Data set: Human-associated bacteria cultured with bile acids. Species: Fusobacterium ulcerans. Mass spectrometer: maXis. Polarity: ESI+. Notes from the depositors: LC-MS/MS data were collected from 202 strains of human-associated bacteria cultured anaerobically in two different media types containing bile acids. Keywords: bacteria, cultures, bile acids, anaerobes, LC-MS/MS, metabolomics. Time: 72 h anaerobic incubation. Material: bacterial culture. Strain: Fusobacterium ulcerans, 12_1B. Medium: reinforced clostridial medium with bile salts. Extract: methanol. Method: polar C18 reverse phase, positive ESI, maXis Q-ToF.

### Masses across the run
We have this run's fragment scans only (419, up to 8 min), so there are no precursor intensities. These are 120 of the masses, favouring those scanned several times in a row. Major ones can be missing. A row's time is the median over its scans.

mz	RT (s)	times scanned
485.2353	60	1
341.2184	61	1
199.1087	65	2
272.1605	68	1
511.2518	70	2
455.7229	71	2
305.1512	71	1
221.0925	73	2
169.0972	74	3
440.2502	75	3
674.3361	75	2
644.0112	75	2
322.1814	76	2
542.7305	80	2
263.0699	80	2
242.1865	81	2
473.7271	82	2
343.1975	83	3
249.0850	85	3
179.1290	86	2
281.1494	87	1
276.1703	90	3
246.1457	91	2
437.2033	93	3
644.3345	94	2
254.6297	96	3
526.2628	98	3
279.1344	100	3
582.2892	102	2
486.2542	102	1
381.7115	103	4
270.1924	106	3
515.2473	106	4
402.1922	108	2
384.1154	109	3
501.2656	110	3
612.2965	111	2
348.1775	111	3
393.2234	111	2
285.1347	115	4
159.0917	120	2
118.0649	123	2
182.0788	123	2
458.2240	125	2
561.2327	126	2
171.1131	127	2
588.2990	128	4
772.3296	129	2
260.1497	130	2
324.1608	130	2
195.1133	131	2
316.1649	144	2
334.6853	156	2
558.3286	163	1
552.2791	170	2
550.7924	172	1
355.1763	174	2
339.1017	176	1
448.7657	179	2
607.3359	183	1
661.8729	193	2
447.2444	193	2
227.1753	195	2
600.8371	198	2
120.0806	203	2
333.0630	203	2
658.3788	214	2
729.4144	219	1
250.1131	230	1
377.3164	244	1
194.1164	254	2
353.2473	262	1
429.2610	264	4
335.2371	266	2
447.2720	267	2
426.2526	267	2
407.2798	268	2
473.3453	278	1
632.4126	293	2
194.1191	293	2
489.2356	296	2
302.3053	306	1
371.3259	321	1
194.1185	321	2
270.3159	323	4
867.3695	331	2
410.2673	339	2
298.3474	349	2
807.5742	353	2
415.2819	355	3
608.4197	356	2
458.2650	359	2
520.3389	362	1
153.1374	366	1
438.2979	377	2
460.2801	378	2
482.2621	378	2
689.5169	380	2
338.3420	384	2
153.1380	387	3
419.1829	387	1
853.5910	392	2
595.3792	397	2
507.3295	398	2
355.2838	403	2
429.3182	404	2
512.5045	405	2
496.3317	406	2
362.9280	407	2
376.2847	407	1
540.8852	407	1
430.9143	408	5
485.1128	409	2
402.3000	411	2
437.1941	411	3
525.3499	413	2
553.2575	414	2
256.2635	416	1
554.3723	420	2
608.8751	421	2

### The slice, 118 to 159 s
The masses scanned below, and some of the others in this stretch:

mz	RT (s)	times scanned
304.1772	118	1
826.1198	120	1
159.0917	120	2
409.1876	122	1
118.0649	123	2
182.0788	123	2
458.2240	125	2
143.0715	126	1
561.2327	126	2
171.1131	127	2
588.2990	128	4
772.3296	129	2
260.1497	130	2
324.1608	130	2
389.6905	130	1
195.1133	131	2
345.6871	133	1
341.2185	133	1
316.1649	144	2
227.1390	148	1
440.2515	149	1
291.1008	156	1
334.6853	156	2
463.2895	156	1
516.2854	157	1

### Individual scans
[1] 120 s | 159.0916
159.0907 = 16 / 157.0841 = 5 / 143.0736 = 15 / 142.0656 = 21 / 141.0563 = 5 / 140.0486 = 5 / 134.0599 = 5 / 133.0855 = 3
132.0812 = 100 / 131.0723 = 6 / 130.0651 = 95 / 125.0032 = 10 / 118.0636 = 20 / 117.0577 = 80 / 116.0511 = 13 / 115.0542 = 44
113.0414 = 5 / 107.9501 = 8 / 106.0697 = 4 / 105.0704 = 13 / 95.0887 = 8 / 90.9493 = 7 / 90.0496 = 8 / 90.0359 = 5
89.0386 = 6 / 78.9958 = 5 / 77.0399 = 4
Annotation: Likely formula C10H10N2 ([M+H]+, ion C10H11N2+). (p = 0.93). Class: Indoles and derivatives.
Structure candidates for C10H10N2 [M+H]+, most likely first:
1,2,3,4-tetrahydropyrrolo[2,3-b]indole, c1ccc2c3c([nH]c2c1)NCC3 0.39
3-(aziridin-2-yl)-1H-indole, c1ccc2c(C3CN3)c[nH]c2c1 0.10
2-(1H-indol-3-yl)ethanimine, N=CCc1c[nH]c2ccccc12 0.06
other 0.45
Peak assignments:
143.0736 = C10H9N+•
142.0656 = C10H8N+ (loss of NH3)
132.0812 = C9H10N+ (loss of HCN)
130.0651 = C9H8N+ (loss of CH3N)
117.0577 = C8H7N+•
115.0542 = C9H7+ (loss of CH4N2)
105.0704 = C8H9+ (loss of C2H2N2)
89.0386 = C7H5+ (loss of C3H6N2)

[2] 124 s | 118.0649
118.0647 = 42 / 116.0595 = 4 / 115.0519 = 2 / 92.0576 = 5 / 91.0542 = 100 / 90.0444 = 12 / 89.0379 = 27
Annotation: Composition C8H8N+; not identified further. (p = 1.00).
Peak assignments:
91.0542 = C7H7+ (loss of HCN)
89.0379 = C7H5+ (loss of CH3N)

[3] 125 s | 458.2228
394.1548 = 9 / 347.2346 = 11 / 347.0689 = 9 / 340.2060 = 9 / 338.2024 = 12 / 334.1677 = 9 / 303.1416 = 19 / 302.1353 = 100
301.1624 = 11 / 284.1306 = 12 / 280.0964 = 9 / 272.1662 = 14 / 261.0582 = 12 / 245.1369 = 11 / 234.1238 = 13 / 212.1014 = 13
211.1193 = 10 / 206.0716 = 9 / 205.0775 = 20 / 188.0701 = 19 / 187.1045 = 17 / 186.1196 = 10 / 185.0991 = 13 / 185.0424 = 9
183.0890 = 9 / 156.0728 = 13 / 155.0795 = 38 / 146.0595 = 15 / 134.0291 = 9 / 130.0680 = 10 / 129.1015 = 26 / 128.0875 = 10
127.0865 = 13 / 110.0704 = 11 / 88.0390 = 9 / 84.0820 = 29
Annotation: By mass alone: 110.0704 C5H8N3+, 88.0390 C3H6NO2+.

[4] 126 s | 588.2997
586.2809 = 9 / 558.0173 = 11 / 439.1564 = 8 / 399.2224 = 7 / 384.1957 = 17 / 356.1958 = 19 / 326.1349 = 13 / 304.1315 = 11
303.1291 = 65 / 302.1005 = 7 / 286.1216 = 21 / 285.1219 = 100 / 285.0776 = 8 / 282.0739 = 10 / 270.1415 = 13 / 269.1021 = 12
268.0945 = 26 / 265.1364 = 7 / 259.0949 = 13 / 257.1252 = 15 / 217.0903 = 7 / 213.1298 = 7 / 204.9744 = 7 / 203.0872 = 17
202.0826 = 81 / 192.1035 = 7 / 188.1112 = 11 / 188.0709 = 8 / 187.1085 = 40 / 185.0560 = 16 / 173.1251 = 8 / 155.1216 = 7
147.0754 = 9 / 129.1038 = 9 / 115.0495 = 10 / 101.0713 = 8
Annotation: Likely formula C24H41N7O10 ([M+H]+, ion C24H42N7O10+). (p = 0.89). Class: Carboxylic acids and derivatives. A better scan would help confirm this.
Peak assignments:
356.1958 = C17H28N2O6+•
326.1349 = C14H20N3O6+
286.1216 = C20H16NO+
282.0739 = C12H8N7O2+
270.1415 = C7H20N5O6+
268.0945 = C12H10N7O+
257.1252 = C10H17N4O4+
188.0709 = C11H10NO2+
187.1085 = C8H15N2O3+
115.0495 = C4H7N2O2+
101.0713 = C4H9N2O+

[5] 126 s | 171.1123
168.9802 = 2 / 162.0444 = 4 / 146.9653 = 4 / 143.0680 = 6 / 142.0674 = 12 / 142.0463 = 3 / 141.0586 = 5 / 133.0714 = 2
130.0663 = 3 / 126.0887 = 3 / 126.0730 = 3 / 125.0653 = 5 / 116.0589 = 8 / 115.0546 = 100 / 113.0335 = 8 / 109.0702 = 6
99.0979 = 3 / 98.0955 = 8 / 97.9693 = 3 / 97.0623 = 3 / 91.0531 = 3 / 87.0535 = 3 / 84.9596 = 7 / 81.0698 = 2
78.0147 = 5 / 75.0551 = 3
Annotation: Tentative composition C8H15N2O2+. Some main peaks are unassigned, so the spectrum may be mixed.

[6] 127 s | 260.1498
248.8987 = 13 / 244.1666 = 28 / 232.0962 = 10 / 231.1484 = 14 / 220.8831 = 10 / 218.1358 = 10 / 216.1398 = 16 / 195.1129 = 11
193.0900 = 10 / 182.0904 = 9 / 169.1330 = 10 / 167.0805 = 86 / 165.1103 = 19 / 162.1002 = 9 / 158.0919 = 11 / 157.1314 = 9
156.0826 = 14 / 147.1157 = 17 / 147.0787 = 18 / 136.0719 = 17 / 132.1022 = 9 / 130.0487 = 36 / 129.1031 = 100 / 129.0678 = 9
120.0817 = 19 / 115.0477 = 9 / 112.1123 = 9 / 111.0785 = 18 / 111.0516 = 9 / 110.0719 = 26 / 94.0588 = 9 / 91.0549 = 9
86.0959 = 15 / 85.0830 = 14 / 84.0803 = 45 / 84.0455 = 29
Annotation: Tentative composition C12H22NO5+. The call may need more than this one scan. Some main peaks are unassigned, so the spectrum may be mixed.

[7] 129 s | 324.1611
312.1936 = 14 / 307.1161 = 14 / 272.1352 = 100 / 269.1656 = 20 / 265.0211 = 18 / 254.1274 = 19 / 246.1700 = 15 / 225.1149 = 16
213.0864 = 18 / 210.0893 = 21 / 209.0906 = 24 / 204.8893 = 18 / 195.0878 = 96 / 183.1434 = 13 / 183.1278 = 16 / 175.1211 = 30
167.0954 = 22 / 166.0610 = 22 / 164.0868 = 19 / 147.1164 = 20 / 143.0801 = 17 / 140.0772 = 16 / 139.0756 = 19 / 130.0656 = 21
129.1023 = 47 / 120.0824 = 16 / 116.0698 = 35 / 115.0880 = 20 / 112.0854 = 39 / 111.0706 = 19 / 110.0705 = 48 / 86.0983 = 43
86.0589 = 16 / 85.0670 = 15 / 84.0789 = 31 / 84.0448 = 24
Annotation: Tentative composition C20H22NO3+. A better scan would help confirm this. Some main peaks are unassigned, so the spectrum may be mixed.

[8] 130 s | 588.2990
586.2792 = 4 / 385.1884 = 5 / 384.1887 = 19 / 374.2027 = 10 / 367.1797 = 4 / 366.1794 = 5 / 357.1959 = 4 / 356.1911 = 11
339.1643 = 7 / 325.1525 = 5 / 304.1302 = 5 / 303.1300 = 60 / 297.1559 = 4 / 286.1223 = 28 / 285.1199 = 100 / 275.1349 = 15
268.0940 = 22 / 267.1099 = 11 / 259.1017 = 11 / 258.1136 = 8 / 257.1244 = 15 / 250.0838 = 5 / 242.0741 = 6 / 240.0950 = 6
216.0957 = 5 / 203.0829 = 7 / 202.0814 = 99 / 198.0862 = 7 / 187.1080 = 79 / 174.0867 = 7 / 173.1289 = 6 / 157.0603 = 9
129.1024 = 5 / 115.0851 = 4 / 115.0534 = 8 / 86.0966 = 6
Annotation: Likely formula C24H41N7O10 ([M+H]+, ion C24H42N7O10+). (p = 0.95). Class: Carboxylic acids and derivatives.
Peak assignments:
384.1887 = C16H26N5O6+
366.1794 = C21H24N3O3+
285.1199 = C11H17N4O5+
275.1349 = C10H19N4O5+
259.1017 = C8H19O9+
258.1136 = C15H16NO3+
250.0838 = C12H8N7+
202.0814 = C7H12N3O4+
187.1080 = C8H15N2O3+
174.0867 = C6H12N3O3+
173.1289 = C8H17N2O2+
157.0603 = C6H9N2O3+
129.1024 = C6H13N2O+
115.0534 = C9H7+
86.0966 = C5H12N+

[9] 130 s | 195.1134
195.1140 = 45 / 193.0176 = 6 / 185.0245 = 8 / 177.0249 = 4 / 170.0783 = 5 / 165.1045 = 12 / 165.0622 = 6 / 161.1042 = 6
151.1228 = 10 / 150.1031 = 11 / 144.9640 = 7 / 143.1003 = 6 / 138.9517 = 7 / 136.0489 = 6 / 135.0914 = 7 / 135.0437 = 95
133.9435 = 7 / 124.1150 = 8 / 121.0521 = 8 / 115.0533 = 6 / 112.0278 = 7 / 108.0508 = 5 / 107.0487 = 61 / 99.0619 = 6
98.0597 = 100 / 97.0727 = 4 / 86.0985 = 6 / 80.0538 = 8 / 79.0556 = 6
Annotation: Composition C10H15N2O2+; not identified further. (p = 1.00).
Peak assignments:
195.1140 = C10H15N2O2+ (precursor)
151.1228 = C9H15N2+ (loss of CO2)
135.0914 = C8H11N2+ (loss of C2H4O2)
135.0437 = C8H7O2+ (loss of C2H8N2)
115.0533 = C9H7+
107.0487 = C7H7O+ (loss of C3H8N2O)
98.0597 = C5H8NO+ (loss of C5H7NO)

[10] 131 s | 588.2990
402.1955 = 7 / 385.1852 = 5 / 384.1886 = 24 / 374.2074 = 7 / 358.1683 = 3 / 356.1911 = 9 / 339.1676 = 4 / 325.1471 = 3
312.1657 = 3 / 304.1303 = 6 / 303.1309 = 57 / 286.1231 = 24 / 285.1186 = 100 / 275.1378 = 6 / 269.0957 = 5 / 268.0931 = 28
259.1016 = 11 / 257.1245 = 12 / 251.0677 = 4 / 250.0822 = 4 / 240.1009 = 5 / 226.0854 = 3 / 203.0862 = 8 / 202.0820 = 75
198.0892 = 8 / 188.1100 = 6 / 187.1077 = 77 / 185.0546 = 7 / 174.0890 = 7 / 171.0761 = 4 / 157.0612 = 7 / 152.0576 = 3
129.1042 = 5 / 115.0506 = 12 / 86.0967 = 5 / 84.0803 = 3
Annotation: Likely formula C24H41N7O10 ([M+H]+, ion C24H42N7O10+). (p = 0.95). Class: Carboxylic acids and derivatives.
Peak assignments:
374.2074 = C20H28N3O4+
303.1309 = C11H19N4O6+
259.1016 = C8H19O9+
240.1009 = C15H14NO2+
202.0820 = C7H12N3O4+
187.1077 = C8H15N2O3+
157.0612 = C6H9N2O3+
115.0506 = C4H7N2O2+
86.0967 = C5H12N+

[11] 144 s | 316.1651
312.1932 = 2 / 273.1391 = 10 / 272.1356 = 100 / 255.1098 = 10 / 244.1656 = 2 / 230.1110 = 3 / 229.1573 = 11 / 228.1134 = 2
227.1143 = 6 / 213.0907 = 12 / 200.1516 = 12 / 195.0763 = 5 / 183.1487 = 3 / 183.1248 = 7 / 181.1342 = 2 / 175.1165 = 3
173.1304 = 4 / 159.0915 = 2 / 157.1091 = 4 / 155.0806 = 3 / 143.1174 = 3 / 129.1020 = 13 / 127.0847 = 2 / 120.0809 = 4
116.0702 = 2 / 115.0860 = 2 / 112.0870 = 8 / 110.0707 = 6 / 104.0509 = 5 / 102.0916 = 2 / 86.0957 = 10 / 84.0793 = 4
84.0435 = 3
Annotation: By mass alone: 110.0707 C5H8N3+, 86.0957 C5H12N+.

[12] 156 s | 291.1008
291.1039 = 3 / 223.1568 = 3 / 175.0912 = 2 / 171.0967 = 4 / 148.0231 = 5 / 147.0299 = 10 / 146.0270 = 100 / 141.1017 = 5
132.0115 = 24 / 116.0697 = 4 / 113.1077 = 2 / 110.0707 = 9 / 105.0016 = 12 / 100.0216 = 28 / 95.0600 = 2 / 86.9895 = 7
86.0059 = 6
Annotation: Likely formula C11H18N2O5S ([M+H]+, ion C11H19N2O5S+). (p = 0.94). Class: Carboxylic acids and derivatives.
Structure candidates for C11H18N2O5S [M+H]+, most likely first:
CC(C)C(NC(=O)C1CSCC(C(=O)O)N1)C(=O)O (in silico) 0.09
CC(C)C(NC(=O)C1(C)NC(C(=O)O)CS1)C(=O)O (in silico) 0.08
other 0.83
Peak assignments:
291.1039 = C11H19N2O5S+ (precursor)
148.0231 = C4H6NO5+ (loss of C7H13NS)
146.0270 = C5H8NO2S+ (loss of C6H11NO3)
141.1017 = C7H13N2O+ (loss of C4H6O4S)
132.0115 = C4H6NO2S+ (loss of C7H13NO3)
116.0697 = C5H10NO2+ (loss of C6H9NO3S)
100.0216 = C4H6NS+ (loss of C7H13NO5)
86.9895 = C3H3OS+
86.0059 = C3H4NS+

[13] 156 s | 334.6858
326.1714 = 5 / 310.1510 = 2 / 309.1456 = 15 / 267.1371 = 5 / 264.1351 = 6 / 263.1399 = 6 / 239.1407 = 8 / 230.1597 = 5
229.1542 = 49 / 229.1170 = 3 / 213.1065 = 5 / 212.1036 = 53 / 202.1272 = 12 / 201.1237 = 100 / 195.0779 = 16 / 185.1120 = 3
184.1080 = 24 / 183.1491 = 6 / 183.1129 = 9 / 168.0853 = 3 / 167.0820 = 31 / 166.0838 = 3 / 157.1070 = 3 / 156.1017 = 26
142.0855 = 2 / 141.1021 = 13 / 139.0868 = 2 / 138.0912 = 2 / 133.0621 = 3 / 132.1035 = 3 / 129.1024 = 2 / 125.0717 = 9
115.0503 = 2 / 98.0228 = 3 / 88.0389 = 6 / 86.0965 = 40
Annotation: By mass alone: 125.0717 C6H9N2O+, 88.0389 C3H6NO2+, 86.0965 C5H12N+.

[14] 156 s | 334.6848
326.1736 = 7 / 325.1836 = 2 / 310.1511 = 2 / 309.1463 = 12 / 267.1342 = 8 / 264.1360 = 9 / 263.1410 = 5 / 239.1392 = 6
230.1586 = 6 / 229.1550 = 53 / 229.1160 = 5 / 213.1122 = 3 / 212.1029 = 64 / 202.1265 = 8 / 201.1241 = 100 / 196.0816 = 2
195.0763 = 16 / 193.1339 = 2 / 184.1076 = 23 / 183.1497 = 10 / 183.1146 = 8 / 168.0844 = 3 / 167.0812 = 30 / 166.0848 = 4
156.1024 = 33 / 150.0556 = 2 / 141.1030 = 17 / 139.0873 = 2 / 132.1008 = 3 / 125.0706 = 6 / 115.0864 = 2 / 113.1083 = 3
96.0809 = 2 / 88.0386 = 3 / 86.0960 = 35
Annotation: By mass alone: 86.0960 C5H12N+.

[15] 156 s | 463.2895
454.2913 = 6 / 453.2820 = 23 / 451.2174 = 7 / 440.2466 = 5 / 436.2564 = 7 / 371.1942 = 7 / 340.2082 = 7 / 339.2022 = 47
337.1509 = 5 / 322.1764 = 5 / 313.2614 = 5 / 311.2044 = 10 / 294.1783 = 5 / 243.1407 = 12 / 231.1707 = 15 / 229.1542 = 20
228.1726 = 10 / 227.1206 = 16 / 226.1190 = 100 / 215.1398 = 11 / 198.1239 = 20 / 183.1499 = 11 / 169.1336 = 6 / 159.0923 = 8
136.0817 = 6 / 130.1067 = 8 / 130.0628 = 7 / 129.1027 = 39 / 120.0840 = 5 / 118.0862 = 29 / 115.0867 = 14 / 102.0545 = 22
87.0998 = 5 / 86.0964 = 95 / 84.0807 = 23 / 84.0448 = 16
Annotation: By mass alone: 129.1027 C6H13N2O+, 118.0862 C5H12NO2+, 115.0867 C5H11N2O+, 102.0545 C4H8NO2+, 86.0964 C5H12N+, 84.0807 C5H10N+, 84.0448 C4H6NO+.

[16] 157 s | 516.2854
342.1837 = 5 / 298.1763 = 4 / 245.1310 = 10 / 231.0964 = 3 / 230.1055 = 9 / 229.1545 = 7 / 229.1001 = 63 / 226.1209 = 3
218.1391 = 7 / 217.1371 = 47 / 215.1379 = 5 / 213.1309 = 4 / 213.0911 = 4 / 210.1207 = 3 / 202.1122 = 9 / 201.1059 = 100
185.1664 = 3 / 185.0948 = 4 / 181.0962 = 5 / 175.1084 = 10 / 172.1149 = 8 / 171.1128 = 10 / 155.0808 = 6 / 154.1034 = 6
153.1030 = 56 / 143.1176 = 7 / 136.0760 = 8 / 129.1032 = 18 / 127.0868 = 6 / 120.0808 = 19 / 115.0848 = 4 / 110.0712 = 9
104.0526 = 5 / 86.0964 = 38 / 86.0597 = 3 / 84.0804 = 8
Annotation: Likely formula C23H41N5O6S ([M+H]+, ion C23H42N5O6S+). (p = 0.92).
Peak assignments:
342.1837 = C16H28N3O3S+ (loss of C7H14N2O3)
298.1763 = C14H24N3O4+
229.1545 = C11H21N2O3+
217.1371 = C10H21N2OS+
202.1122 = C7H16N5S+
201.1059 = C9H17N2OS+
181.0962 = C9H13N2O2+
175.1084 = C7H15N2O3+
172.1149 = C9H18NS+
171.1128 = C8H15N2O2+
155.0808 = C7H11N2O2+
153.1030 = C8H13N2O+
143.1176 = C7H15N2O+
136.0760 = C8H10NO+
127.0868 = C6H11N2O+
120.0808 = C8H10N+
110.0712 = C5H8N3+
104.0526 = C4H10NS+
86.0964 = C5H12N+
84.0804 = C5H10N+

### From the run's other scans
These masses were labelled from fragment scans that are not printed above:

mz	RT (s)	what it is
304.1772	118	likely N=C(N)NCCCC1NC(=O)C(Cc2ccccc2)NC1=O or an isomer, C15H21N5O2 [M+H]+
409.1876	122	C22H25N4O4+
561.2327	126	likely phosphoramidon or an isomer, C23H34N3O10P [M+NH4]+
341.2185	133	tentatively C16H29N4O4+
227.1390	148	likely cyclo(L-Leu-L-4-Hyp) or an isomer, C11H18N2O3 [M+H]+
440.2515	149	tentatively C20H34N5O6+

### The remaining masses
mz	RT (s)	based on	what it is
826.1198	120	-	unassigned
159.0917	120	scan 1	probably C10H10N2 [M+H]+
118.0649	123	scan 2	C8H8N+
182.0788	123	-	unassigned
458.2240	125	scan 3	unassigned
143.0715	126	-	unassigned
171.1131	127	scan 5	tentatively C8H15N2O2+ (the spectrum may be mixed)
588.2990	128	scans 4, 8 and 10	probably C24H41N7O10 [M+H]+
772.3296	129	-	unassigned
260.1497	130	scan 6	tentatively C12H22NO5+ (the spectrum may be mixed)
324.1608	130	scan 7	tentatively C20H22NO3+ (the spectrum may be mixed)
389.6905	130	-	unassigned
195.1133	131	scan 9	C10H15N2O2+
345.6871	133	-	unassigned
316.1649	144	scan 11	unassigned
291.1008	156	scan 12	probably C11H18N2O5S [M+H]+
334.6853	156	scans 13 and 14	unassigned
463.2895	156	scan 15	unassigned
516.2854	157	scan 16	probably C23H41N5O6S [M+H]+